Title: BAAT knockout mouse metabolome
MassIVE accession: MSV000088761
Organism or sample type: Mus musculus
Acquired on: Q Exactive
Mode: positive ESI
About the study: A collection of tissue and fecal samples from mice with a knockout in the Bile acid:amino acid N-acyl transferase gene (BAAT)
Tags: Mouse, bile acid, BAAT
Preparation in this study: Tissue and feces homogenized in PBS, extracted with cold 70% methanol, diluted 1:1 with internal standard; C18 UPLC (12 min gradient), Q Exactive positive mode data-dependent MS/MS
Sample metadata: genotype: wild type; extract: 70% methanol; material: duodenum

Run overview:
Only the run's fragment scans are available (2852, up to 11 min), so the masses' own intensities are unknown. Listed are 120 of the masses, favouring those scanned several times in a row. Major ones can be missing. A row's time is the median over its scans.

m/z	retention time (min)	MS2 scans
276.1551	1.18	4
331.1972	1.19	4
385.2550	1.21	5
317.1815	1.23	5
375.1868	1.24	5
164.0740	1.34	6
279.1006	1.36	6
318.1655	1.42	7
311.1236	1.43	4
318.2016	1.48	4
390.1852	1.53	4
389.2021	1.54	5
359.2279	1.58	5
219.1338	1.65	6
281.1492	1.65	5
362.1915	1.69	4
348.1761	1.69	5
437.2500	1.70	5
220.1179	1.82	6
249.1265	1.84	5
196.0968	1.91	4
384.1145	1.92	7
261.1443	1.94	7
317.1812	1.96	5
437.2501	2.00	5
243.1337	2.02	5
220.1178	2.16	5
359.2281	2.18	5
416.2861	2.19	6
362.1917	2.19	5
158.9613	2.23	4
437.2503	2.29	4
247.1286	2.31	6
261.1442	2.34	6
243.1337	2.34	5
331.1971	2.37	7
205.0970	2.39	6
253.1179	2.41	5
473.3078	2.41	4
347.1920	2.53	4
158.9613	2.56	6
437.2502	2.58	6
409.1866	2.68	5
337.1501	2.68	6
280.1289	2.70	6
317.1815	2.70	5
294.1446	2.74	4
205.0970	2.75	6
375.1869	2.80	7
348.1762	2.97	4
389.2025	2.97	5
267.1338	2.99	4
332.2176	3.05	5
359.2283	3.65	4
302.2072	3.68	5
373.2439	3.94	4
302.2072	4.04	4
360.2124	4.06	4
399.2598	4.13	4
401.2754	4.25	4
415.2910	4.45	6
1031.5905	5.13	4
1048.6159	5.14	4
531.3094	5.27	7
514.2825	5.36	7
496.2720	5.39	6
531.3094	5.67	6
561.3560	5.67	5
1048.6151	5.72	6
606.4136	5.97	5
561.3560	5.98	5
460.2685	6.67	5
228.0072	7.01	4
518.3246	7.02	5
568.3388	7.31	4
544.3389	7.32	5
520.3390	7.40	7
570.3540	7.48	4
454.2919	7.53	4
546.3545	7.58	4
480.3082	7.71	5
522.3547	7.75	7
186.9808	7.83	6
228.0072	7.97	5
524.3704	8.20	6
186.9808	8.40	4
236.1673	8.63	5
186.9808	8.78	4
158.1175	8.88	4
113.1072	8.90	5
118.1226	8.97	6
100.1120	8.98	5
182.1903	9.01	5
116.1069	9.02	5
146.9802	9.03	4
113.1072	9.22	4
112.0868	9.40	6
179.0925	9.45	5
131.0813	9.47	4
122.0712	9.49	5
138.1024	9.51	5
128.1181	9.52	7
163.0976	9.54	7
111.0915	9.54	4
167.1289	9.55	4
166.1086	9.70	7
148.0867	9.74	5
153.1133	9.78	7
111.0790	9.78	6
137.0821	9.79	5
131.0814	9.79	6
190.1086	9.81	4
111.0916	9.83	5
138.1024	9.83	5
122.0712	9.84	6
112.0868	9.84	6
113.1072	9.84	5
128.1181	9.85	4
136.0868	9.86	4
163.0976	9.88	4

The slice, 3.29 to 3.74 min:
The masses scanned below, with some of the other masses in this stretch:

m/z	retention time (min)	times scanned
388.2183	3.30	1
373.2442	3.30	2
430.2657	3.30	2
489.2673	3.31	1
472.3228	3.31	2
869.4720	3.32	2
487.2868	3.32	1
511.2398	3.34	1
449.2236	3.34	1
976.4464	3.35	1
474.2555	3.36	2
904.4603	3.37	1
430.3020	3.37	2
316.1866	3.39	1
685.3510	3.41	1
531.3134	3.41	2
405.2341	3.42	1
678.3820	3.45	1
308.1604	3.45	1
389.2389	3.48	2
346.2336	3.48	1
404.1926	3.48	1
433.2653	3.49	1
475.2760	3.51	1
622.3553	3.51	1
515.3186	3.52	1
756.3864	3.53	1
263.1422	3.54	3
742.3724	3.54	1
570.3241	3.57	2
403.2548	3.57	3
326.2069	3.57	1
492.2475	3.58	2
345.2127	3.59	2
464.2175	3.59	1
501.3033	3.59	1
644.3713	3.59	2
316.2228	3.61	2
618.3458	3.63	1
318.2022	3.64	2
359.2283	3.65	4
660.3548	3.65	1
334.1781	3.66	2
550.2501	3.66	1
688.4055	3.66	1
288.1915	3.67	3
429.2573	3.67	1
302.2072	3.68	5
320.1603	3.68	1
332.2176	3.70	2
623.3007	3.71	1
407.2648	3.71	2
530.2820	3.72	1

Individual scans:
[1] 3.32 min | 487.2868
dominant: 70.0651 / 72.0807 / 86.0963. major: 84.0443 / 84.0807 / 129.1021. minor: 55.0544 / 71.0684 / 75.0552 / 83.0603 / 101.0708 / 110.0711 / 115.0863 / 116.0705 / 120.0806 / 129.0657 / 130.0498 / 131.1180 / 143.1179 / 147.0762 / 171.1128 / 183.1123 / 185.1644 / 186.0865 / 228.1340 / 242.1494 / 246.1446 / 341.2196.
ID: Composition C21H39N6O7+; not identified further. Another ion of the same compound would help confirm this. Confidence 0.97.
Peaks:
m/z 246.1446 C10H20N3O4+
m/z 242.1494 C11H20N3O3+
m/z 228.1340 C10H18N3O3+
m/z 186.0865 C7H12N3O3+
m/z 185.1644 C10H21N2O+
m/z 183.1123 C9H15N2O2+
m/z 171.1128 C8H15N2O2+
m/z 147.0762 C5H11N2O3+
m/z 143.1179 C7H15N2O+
m/z 131.1180 C6H15N2O+
m/z 130.0498 C5H8NO3+
m/z 129.1021 C6H13N2O+
m/z 129.0657 C5H9N2O2+
m/z 120.0806 C8H10N+
m/z 116.0705 C5H10NO2+
m/z 115.0863 C5H11N2O+
m/z 110.0711 C5H8N3+
m/z 101.0708 C4H9N2O+
m/z 86.0963 C5H12N+
m/z 84.0807 C5H10N+
m/z 84.0443 C4H6NO+
m/z 83.0603 C4H7N2+
m/z 75.0552 C2H7N2O+
m/z 72.0807 C4H10N+
m/z 70.0651 C4H8N+
m/z 55.0544 C4H7+

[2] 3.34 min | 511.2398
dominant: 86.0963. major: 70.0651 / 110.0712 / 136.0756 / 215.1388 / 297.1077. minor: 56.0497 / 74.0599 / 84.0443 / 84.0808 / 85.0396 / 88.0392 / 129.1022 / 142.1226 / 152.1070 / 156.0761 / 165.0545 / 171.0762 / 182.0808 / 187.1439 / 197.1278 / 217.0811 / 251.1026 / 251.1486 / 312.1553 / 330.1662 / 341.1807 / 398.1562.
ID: Likely formula C23H34N4O9 ([M+H]+, ion C23H35N4O9+). Confidence 0.97. Likely class: Polypeptides.
Peaks:
m/z 398.1562 C17H24N3O8+ loss of C6H11NO
m/z 330.1662 C14H24N3O6+ loss of C9H11NO3
m/z 312.1553 C14H22N3O5+ loss of C9H13NO4
m/z 297.1077 C13H17N2O6+
m/z 251.1486 C11H23O6+
m/z 251.1026 C12H15N2O4+
m/z 217.0811 C8H13N2O5+
m/z 215.1388 C10H19N2O3+
m/z 197.1278 C10H17N2O2+
m/z 187.1439 C9H19N2O2+
m/z 182.0808 C9H12NO3+
m/z 171.0762 C7H11N2O3+
m/z 165.0545 C9H9O3+
m/z 156.0761 C6H10N3O2+
m/z 152.1070 C9H14NO+
m/z 142.1226 C8H16NO+
m/z 136.0756 C8H10NO+
m/z 129.1022 C6H13N2O+
m/z 110.0712 C5H8N3+
m/z 88.0392 C3H6NO2+
m/z 86.0963 C5H12N+
m/z 85.0396 C3H5N2O+
m/z 84.0808 C5H10N+
m/z 84.0443 C4H6NO+
m/z 74.0599 C3H8NO+
m/z 70.0651 C4H8N+
m/z 56.0497 C3H6N+
Structure candidates for C23H34N4O9 [M+H]+, most likely first:
14% CC(C)CC(N)C(=O)NC(C(=O)NC(CC(=O)O)C(=O)NC(Cc1ccc(O)cc1)C(=O)O)C(C)O (in silico)
5% CCC(C)C(N)C(=O)NC(C(=O)NC(CC(=O)O)C(=O)NC(Cc1ccc(O)cc1)C(=O)O)C(C)O (in silico)
81% none of these

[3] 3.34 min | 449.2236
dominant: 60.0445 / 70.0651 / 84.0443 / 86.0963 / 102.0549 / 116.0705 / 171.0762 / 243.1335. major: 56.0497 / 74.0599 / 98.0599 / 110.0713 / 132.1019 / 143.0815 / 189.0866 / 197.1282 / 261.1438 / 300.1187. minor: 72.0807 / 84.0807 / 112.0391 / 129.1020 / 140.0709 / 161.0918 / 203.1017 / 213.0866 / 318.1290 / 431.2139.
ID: Likely formula C18H32N4O9 ([M+H]+, ion C18H33N4O9+). Confidence 0.96.
Peaks:
m/z 431.2139 C18H31N4O8+ loss of H2O
m/z 318.1290 C12H20N3O7+ loss of C6H13NO2
m/z 300.1187 C12H18N3O6+ loss of C6H15NO3
m/z 261.1438 C11H21N2O5+ loss of C7H12N2O4
m/z 243.1335 C11H19N2O4+
m/z 213.0866 C9H13N2O4+
m/z 203.1017 C8H15N2O4+
m/z 197.1282 C10H17N2O2+
m/z 189.0866 C7H13N2O4+
m/z 171.0762 C7H11N2O3+
m/z 161.0918 C6H13N2O3+
m/z 143.0815 C6H11N2O2+
m/z 140.0709 C7H10NO2+
m/z 132.1019 C6H14NO2+
m/z 129.1020 C6H13N2O+
m/z 116.0705 C5H10NO2+
m/z 112.0391 C5H6NO2+
m/z 110.0713 C5H8N3+
m/z 102.0549 C4H8NO2+
m/z 98.0599 C5H8NO+
m/z 86.0963 C5H12N+
m/z 84.0807 C5H10N+
m/z 84.0443 C4H6NO+
m/z 74.0599 C3H8NO+
m/z 72.0807 C4H10N+
m/z 70.0651 C4H8N+
m/z 60.0445 C2H6NO+
m/z 56.0497 C3H6N+
Structure candidates for C18H32N4O9 [M+H]+, most likely first:
12% CC(C)CC(NC(=O)C(CCC(=O)O)NC(=O)C(NC(=O)C(N)CO)C(C)O)C(=O)O (in silico)
3% CCC(C)C(NC(=O)C(CCC(=O)O)NC(=O)C(NC(=O)C(N)CO)C(C)O)C(=O)O (in silico)
85% none of these

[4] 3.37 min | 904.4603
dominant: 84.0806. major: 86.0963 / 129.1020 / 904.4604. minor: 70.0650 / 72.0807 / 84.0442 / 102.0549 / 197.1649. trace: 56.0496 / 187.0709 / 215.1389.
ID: Fragments with one fitting formula: 129.1020 C6H13N2O+, 102.0549 C4H8NO2+, 86.0963 C5H12N+, 84.0806 C5H10N+, 84.0442 C4H6NO+, 72.0807 C4H10N+, 70.0650 C4H8N+.

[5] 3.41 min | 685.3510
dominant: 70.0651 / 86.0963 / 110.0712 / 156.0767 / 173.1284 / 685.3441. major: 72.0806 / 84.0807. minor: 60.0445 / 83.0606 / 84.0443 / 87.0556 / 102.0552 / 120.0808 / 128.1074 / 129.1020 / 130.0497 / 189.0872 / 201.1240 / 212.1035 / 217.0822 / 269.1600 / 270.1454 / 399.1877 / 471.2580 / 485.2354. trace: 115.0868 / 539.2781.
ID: Fragments with one fitting formula: 173.1284 C8H17N2O2+, 156.0767 C6H10N3O2+, 130.0497 C5H8NO3+, 129.1020 C6H13N2O+, 128.1074 C7H14NO+, 120.0808 C8H10N+, 110.0712 C5H8N3+, 102.0552 C4H8NO2+, 87.0556 C3H7N2O+, 86.0963 C5H12N+, 84.0807 C5H10N+, 84.0443 C4H6NO+, 83.0606 C4H7N2+, 72.0806 C4H10N+, 70.0651 C4H8N+, 60.0445 C2H6NO+. Formula candidates: C29H49N8O11+ 0.17.

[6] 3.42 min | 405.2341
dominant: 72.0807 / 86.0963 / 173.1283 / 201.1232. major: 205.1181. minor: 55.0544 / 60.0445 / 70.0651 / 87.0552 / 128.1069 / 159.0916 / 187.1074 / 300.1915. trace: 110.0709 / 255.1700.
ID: Likely formula C17H32N4O7 ([M+H]+, ion C17H33N4O7+). Confidence 0.95. Likely class: Polypeptides.
Peaks:
m/z 300.1915 C14H26N3O4+ loss of C3H7NO3
m/z 255.1700 C13H23N2O3+ loss of C4H10N2O4
m/z 205.1181 C8H17N2O4+
m/z 201.1232 C9H17N2O3+
m/z 187.1074 C8H15N2O3+
m/z 173.1283 C8H17N2O2+
m/z 159.0916 C10H11N2+
m/z 128.1069 C7H14NO+
m/z 110.0709 C5H8N3+
m/z 87.0552 C3H7N2O+
m/z 86.0963 C5H12N+
m/z 72.0807 C4H10N+
m/z 70.0651 C4H8N+
m/z 60.0445 C2H6NO+
m/z 55.0544 C4H7+
Structure candidates for C17H32N4O7 [M+H]+, most likely first:
11% CC(C)CC(NC(=O)C(N)CO)C(=O)NC(C(=O)NC(CO)C(=O)O)C(C)C (in silico)
89% none of these

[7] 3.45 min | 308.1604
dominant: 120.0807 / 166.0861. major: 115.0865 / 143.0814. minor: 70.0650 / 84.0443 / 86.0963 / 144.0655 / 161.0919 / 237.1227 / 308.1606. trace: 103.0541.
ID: Likely formula C15H21N3O4 ([M+H]+, ion C15H22N3O4+). Confidence 0.99.
Peaks:
m/z 308.1606 C15H22N3O4+ precursor
m/z 237.1227 C12H17N2O3+ loss of C3H5NO
m/z 166.0861 C9H12NO2+ loss of C6H10N2O2
m/z 161.0919 C6H13N2O3+ loss of C9H9NO
m/z 144.0655 C6H10NO3+ loss of C9H12N2O
m/z 143.0814 C6H11N2O2+ loss of C9H11NO2
m/z 120.0807 C8H10N+ loss of C7H12N2O4
m/z 115.0865 C5H11N2O+ loss of C10H11NO3
m/z 103.0541 C8H7+
m/z 86.0963 C5H12N+
m/z 84.0443 C4H6NO+
m/z 70.0650 C4H8N+

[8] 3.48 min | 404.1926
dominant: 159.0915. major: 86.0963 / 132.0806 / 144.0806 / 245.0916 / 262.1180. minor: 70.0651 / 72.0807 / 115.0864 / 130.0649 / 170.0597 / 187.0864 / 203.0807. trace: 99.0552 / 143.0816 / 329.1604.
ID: Likely formula C19H25N5O5 ([M+H]+, ion C19H26N5O5+). Confidence 0.97.
Peaks:
m/z 329.1604 C17H21N4O3+ loss of C2H5NO2
m/z 262.1180 C13H16N3O3+ loss of C6H10N2O2
m/z 245.0916 C13H13N2O3+ loss of C6H13N3O2
m/z 203.0807 C11H11N2O2+
m/z 187.0864 C11H11N2O+
m/z 170.0597 C11H8NO+
m/z 159.0915 C10H11N2+
m/z 144.0806 C10H10N+
m/z 143.0816 C6H11N2O2+
m/z 132.0806 C9H10N+
m/z 130.0649 C9H8N+
m/z 115.0864 C5H11N2O+
m/z 99.0552 C4H7N2O+
m/z 86.0963 C5H12N+
m/z 72.0807 C4H10N+
m/z 70.0651 C4H8N+
Structure candidates for C19H25N5O5 [M+H]+, most likely first:
22% CC(N)C(=O)NC(C)C(=O)NC(Cc1c[nH]c2ccccc12)C(=O)NCC(=O)O (in silico)
78% none of these

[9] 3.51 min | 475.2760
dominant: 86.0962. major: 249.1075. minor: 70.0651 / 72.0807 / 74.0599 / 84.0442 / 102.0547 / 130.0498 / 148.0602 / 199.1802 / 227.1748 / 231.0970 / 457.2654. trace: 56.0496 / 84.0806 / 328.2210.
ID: Likely formula C21H38N4O8 ([M+H]+, ion C21H39N4O8+). Confidence 1.00.
Peaks:
m/z 457.2654 C21H37N4O7+ loss of H2O
m/z 249.1075 C9H17N2O6+
m/z 231.0970 C9H15N2O5+
m/z 227.1748 C12H23N2O2+
m/z 199.1802 C11H23N2O+
m/z 148.0602 C5H10NO4+
m/z 130.0498 C5H8NO3+
m/z 102.0547 C4H8NO2+
m/z 86.0962 C5H12N+
m/z 84.0806 C5H10N+
m/z 84.0442 C4H6NO+
m/z 74.0599 C3H8NO+
m/z 72.0807 C4H10N+
m/z 70.0651 C4H8N+
m/z 56.0496 C3H6N+
Structure candidates for C21H38N4O8 [M+H]+, most likely first:
14% CCC(C)C(N)C(=O)NC(CC(C)C)C(=O)NC(C(=O)NC(CCC(=O)O)C(=O)O)C(C)O
8% CCC(C)C(N)C(=O)NC(C(=O)NC(C(=O)NC(CCC(=O)O)C(=O)O)C(C)O)C(C)CC (in silico)
3% CCC(C)C(NC(=O)C(N)CC(C)C)C(=O)NC(C(=O)NC(CCC(=O)O)C(=O)O)C(C)O (in silico)
75% none of these

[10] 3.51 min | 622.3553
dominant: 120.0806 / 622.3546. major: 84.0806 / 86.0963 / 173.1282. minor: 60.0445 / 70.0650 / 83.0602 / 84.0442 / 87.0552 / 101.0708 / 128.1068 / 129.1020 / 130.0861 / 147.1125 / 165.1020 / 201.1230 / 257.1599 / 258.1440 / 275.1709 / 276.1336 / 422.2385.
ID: Likely formula C29H47N7O8 ([M+H]+, ion C29H48N7O8+). Confidence 0.94.
Peaks:
m/z 622.3546 C29H48N7O8+ precursor
m/z 422.2385 C20H32N5O5+
m/z 276.1336 C14H18N3O3+
m/z 275.1709 C11H23N4O4+
m/z 258.1440 C11H20N3O4+
m/z 257.1599 C11H21N4O3+
m/z 201.1230 C9H17N2O3+
m/z 173.1282 C8H17N2O2+
m/z 165.1020 C9H13N2O+
m/z 147.1125 C6H15N2O2+
m/z 130.0861 C6H12NO2+
m/z 129.1020 C6H13N2O+
m/z 128.1068 C7H14NO+
m/z 120.0806 C8H10N+
m/z 101.0708 C4H9N2O+
m/z 87.0552 C3H7N2O+
m/z 86.0963 C5H12N+
m/z 84.0806 C5H10N+
m/z 84.0442 C4H6NO+
m/z 83.0602 C4H7N2+
m/z 70.0650 C4H8N+
m/z 60.0445 C2H6NO+
Structure candidates for C29H47N7O8 [M+H]+, most likely first:
19% CCC(C)C(NC(=O)C(N)CO)C(=O)NC(Cc1ccccc1)C(=O)NC(CCC(N)=O)C(=O)NC(CCCCN)C(=O)O (in silico)
81% none of these

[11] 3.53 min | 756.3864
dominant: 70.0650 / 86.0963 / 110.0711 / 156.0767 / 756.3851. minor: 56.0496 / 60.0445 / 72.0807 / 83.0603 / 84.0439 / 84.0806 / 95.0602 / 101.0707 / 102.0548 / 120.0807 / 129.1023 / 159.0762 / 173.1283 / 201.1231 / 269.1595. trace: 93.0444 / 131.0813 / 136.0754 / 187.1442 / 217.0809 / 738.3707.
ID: Likely formula C32H53N9O12 ([M+H]+, ion C32H54N9O12+). Confidence 0.92. Likely class: Polypeptides.
Peaks:
m/z 756.3851 C32H54N9O12+ precursor
m/z 269.1595 C11H25O7+
m/z 217.0809 C8H13N2O5+
m/z 201.1231 C9H17N2O3+
m/z 187.1442 C9H19N2O2+
m/z 173.1283 C8H17N2O2+
m/z 159.0762 C6H11N2O3+
m/z 156.0767 C6H10N3O2+
m/z 136.0754 C8H10NO+
m/z 131.0813 C5H11N2O2+
m/z 129.1023 C6H13N2O+
m/z 120.0807 C8H10N+
m/z 110.0711 C5H8N3+
m/z 102.0548 C4H8NO2+
m/z 101.0707 C4H9N2O+
m/z 95.0602 C5H7N2+
m/z 93.0444 C5H5N2+
m/z 86.0963 C5H12N+
m/z 84.0806 C5H10N+
m/z 84.0439 C4H6NO+
m/z 83.0603 C4H7N2+
m/z 72.0807 C4H10N+
m/z 70.0650 C4H8N+
m/z 60.0445 C2H6NO+
m/z 56.0496 C3H6N+

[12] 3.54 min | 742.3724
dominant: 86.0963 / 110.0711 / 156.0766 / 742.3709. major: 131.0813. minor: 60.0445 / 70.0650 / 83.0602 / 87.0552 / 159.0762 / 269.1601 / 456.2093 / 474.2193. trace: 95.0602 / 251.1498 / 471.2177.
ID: Likely formula C31H51N9O12 ([M+H]+, ion C31H52N9O12+). Confidence 0.95.
Peaks:
m/z 742.3709 C31H52N9O12+ precursor
m/z 456.2093 C19H30N5O8+
m/z 251.1498 C12H19N4O2+
m/z 159.0762 C6H11N2O3+
m/z 156.0766 C6H10N3O2+
m/z 131.0813 C5H11N2O2+
m/z 110.0711 C5H8N3+
m/z 95.0602 C5H7N2+
m/z 87.0552 C3H7N2O+
m/z 86.0963 C5H12N+
m/z 83.0602 C4H7N2+
m/z 70.0650 C4H8N+
m/z 60.0445 C2H6NO+

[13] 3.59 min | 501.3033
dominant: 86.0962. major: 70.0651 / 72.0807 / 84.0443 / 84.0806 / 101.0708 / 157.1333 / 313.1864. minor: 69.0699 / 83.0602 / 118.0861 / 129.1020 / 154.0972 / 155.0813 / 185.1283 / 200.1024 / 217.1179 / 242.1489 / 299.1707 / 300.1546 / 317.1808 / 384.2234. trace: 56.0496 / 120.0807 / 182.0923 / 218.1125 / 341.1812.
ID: Likely formula C22H40N6O7 ([M+H]+, ion C22H41N6O7+). Confidence 0.94. Likely class: Carboxylic acids and derivatives.
Peaks:
m/z 384.2234 C17H30N5O5+ loss of C5H11NO2
m/z 341.1812 C15H25N4O5+ loss of C7H16N2O2
m/z 317.1808 C13H25N4O5+ loss of C9H16N2O2
m/z 313.1864 C14H25N4O4+ loss of C8H16N2O3
m/z 300.1546 C13H22N3O5+
m/z 299.1707 C13H23N4O4+
m/z 242.1489 C11H20N3O3+
m/z 218.1125 C8H16N3O4+
m/z 217.1179 C9H17N2O4+
m/z 200.1024 C8H14N3O3+
m/z 185.1283 C9H17N2O2+
m/z 182.0923 C8H12N3O2+
m/z 157.1333 C8H17N2O+
m/z 155.0813 C7H11N2O2+
m/z 154.0972 C7H12N3O+
m/z 129.1020 C6H13N2O+
m/z 120.0807 C8H10N+
m/z 118.0861 C5H12NO2+
m/z 101.0708 C4H9N2O+
m/z 86.0962 C5H12N+
m/z 84.0806 C5H10N+
m/z 84.0443 C4H6NO+
m/z 83.0602 C4H7N2+
m/z 72.0807 C4H10N+
m/z 70.0651 C4H8N+
m/z 69.0699 C5H9+
m/z 56.0496 C3H6N+
Structure candidates for C22H40N6O7 [M+H]+, most likely first:
16% CCC(C)C(NC(=O)C(C)N)C(=O)NC(CCC(N)=O)C(=O)NC(C)C(=O)NC(C(=O)O)C(C)C
6% CC(C)CC(NC(=O)C(C)N)C(=O)NC(CCC(N)=O)C(=O)NC(C)C(=O)NC(C(=O)O)C(C)C (in silico)
78% none of these

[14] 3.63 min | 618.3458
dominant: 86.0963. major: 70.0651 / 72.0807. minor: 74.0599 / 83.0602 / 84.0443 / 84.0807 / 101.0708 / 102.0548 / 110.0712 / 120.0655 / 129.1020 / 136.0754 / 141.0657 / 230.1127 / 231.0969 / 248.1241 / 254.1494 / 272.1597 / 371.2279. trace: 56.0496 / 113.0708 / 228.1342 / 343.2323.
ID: Tentative composition C26H48N7O10+. Confidence 0.75.
Peaks:
m/z 272.1597 C12H22N3O4+
m/z 254.1494 C12H20N3O3+
m/z 231.0969 C9H15N2O5+
m/z 230.1127 C9H16N3O4+
m/z 228.1342 C10H18N3O3+
m/z 141.0657 C6H9N2O2+
m/z 136.0754 C8H10NO+
m/z 129.1020 C6H13N2O+
m/z 120.0655 C4H10NO3+
m/z 113.0708 C5H9N2O+
m/z 110.0712 C5H8N3+
m/z 102.0548 C4H8NO2+
m/z 101.0708 C4H9N2O+
m/z 86.0963 C5H12N+
m/z 84.0807 C5H10N+
m/z 84.0443 C4H6NO+
m/z 83.0602 C4H7N2+
m/z 74.0599 C3H8NO+
m/z 72.0807 C4H10N+
m/z 70.0651 C4H8N+
m/z 56.0496 C3H6N+
Structure candidates for C26H47N7O10 [M+H]+, most likely first:
12% CC(C)CC(NC(=O)C(NC(=O)CN)C(C)O)C(=O)NC(C(=O)NC(CCC(N)=O)C(=O)NC(C(=O)O)C(C)O)C(C)C (in silico)
88% none of these

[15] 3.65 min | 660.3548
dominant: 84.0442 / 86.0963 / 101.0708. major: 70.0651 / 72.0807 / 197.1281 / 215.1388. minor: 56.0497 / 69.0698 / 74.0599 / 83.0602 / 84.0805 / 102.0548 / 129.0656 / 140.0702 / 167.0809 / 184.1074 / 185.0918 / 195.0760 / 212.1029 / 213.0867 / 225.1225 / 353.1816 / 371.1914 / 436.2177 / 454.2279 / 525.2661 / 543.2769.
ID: Likely formula C28H49N7O11 ([M+H]+, ion C28H50N7O11+). Confidence 0.95.
Peaks:
m/z 543.2769 C23H39N6O9+ loss of C5H11NO2
m/z 525.2661 C23H37N6O8+ loss of C5H13NO3
m/z 353.1816 C16H25N4O5+
m/z 225.1225 C11H17N2O3+
m/z 215.1388 C10H19N2O3+
m/z 213.0867 C9H13N2O4+
m/z 212.1029 C9H14N3O3+
m/z 197.1281 C10H17N2O2+
m/z 195.0760 C9H11N2O3+
m/z 185.0918 C8H13N2O3+
m/z 184.1074 C8H14N3O2+
m/z 167.0809 C8H11N2O2+
m/z 140.0702 C7H10NO2+
m/z 129.0656 C5H9N2O2+
m/z 102.0548 C4H8NO2+
m/z 101.0708 C4H9N2O+
m/z 86.0963 C5H12N+
m/z 84.0805 C5H10N+
m/z 84.0442 C4H6NO+
m/z 83.0602 C4H7N2+
m/z 74.0599 C3H8NO+
m/z 72.0807 C4H10N+
m/z 70.0651 C4H8N+
m/z 69.0698 C5H9+
m/z 56.0497 C3H6N+

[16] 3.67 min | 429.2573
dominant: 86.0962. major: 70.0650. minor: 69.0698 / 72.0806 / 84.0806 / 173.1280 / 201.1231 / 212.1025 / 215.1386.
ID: Fragments with one fitting formula: 173.1280 C8H17N2O2+, 86.0962 C5H12N+, 84.0806 C5H10N+, 72.0806 C4H10N+, 70.0650 C4H8N+, 69.0698 C5H9+.

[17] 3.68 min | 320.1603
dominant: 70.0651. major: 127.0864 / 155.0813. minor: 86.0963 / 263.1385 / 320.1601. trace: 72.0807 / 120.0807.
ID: Composition C16H22N3O4+; not identified further. Confidence 1.00.
Peaks:
m/z 320.1601 C16H22N3O4+ precursor
m/z 263.1385 C14H19N2O3+ loss of C2H3NO
m/z 155.0813 C7H11N2O2+ loss of C9H11NO2
m/z 127.0864 C6H11N2O+ loss of C10H11NO3
m/z 120.0807 C8H10N+
m/z 86.0963 C5H12N+
m/z 72.0807 C4H10N+
m/z 70.0651 C4H8N+

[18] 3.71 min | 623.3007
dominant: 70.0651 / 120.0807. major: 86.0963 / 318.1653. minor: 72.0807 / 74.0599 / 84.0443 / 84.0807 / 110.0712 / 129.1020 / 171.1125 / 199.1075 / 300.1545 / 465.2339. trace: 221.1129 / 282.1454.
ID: Likely formula C28H42N6O10 ([M+H]+, ion C28H43N6O10+). Confidence 0.98.
Peaks:
m/z 465.2339 C22H33N4O7+ loss of C6H10N2O3
m/z 318.1653 C13H24N3O6+
m/z 300.1545 C13H22N3O5+
m/z 282.1454 C13H20N3O4+
m/z 221.1129 C8H17N2O5+
m/z 199.1075 C9H15N2O3+
m/z 171.1125 C8H15N2O2+
m/z 129.1020 C6H13N2O+
m/z 120.0807 C8H10N+
m/z 110.0712 C5H8N3+
m/z 86.0963 C5H12N+
m/z 84.0807 C5H10N+
m/z 84.0443 C4H6NO+
m/z 74.0599 C3H8NO+
m/z 72.0807 C4H10N+
m/z 70.0651 C4H8N+

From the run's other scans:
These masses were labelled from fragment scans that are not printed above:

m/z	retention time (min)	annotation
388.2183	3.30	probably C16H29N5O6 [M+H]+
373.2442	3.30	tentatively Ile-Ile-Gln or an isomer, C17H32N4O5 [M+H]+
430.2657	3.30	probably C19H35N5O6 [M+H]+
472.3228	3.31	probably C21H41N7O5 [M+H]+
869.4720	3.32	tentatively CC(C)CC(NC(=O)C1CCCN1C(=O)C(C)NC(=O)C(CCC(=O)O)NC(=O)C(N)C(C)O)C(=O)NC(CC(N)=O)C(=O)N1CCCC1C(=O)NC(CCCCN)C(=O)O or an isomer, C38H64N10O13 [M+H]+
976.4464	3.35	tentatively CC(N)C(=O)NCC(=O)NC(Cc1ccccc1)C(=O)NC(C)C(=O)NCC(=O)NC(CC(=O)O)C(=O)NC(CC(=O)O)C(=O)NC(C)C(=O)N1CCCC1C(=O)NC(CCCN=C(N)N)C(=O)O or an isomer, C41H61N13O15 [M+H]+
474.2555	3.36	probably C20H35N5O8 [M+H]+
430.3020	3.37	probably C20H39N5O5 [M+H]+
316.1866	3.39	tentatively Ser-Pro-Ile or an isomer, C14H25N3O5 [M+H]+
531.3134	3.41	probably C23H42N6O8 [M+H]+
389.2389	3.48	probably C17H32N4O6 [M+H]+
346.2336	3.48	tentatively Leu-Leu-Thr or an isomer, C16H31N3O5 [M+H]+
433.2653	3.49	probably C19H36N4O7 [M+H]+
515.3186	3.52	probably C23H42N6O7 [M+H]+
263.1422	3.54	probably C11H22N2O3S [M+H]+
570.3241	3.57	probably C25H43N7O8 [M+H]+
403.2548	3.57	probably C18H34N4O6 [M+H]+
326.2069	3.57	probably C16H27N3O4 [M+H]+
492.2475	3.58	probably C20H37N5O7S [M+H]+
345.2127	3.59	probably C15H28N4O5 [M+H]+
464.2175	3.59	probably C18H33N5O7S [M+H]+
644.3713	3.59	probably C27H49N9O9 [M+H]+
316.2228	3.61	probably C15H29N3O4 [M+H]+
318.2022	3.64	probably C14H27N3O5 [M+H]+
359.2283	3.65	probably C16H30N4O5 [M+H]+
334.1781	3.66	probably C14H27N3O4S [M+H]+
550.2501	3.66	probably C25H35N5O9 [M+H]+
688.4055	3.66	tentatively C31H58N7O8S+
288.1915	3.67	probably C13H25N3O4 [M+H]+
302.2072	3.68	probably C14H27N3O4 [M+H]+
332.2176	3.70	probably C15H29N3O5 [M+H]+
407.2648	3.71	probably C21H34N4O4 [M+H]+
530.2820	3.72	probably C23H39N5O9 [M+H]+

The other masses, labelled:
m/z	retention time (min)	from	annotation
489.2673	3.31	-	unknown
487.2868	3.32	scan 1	probably C21H39N6O7+
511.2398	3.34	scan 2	probably C23H34N4O9 [M+H]+
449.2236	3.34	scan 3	probably C18H32N4O9 [M+H]+
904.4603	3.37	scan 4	unknown
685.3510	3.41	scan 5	unknown
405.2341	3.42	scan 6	probably C17H32N4O7 [M+H]+
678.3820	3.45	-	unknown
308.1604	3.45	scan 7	probably C15H21N3O4 [M+H]+
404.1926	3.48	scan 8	probably C19H25N5O5 [M+H]+
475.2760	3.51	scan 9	probably C21H38N4O8 [M+H]+
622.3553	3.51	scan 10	probably C29H47N7O8 [M+H]+
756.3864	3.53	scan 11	probably C32H53N9O12 [M+H]+
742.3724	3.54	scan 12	probably C31H51N9O12 [M+H]+
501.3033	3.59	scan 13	probably C22H40N6O7 [M+H]+
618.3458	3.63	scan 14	tentatively C26H48N7O10+
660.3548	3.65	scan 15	probably C28H49N7O11 [M+H]+
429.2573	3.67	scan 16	unknown
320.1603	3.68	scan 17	C16H22N3O4+
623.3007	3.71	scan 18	probably C28H42N6O10 [M+H]+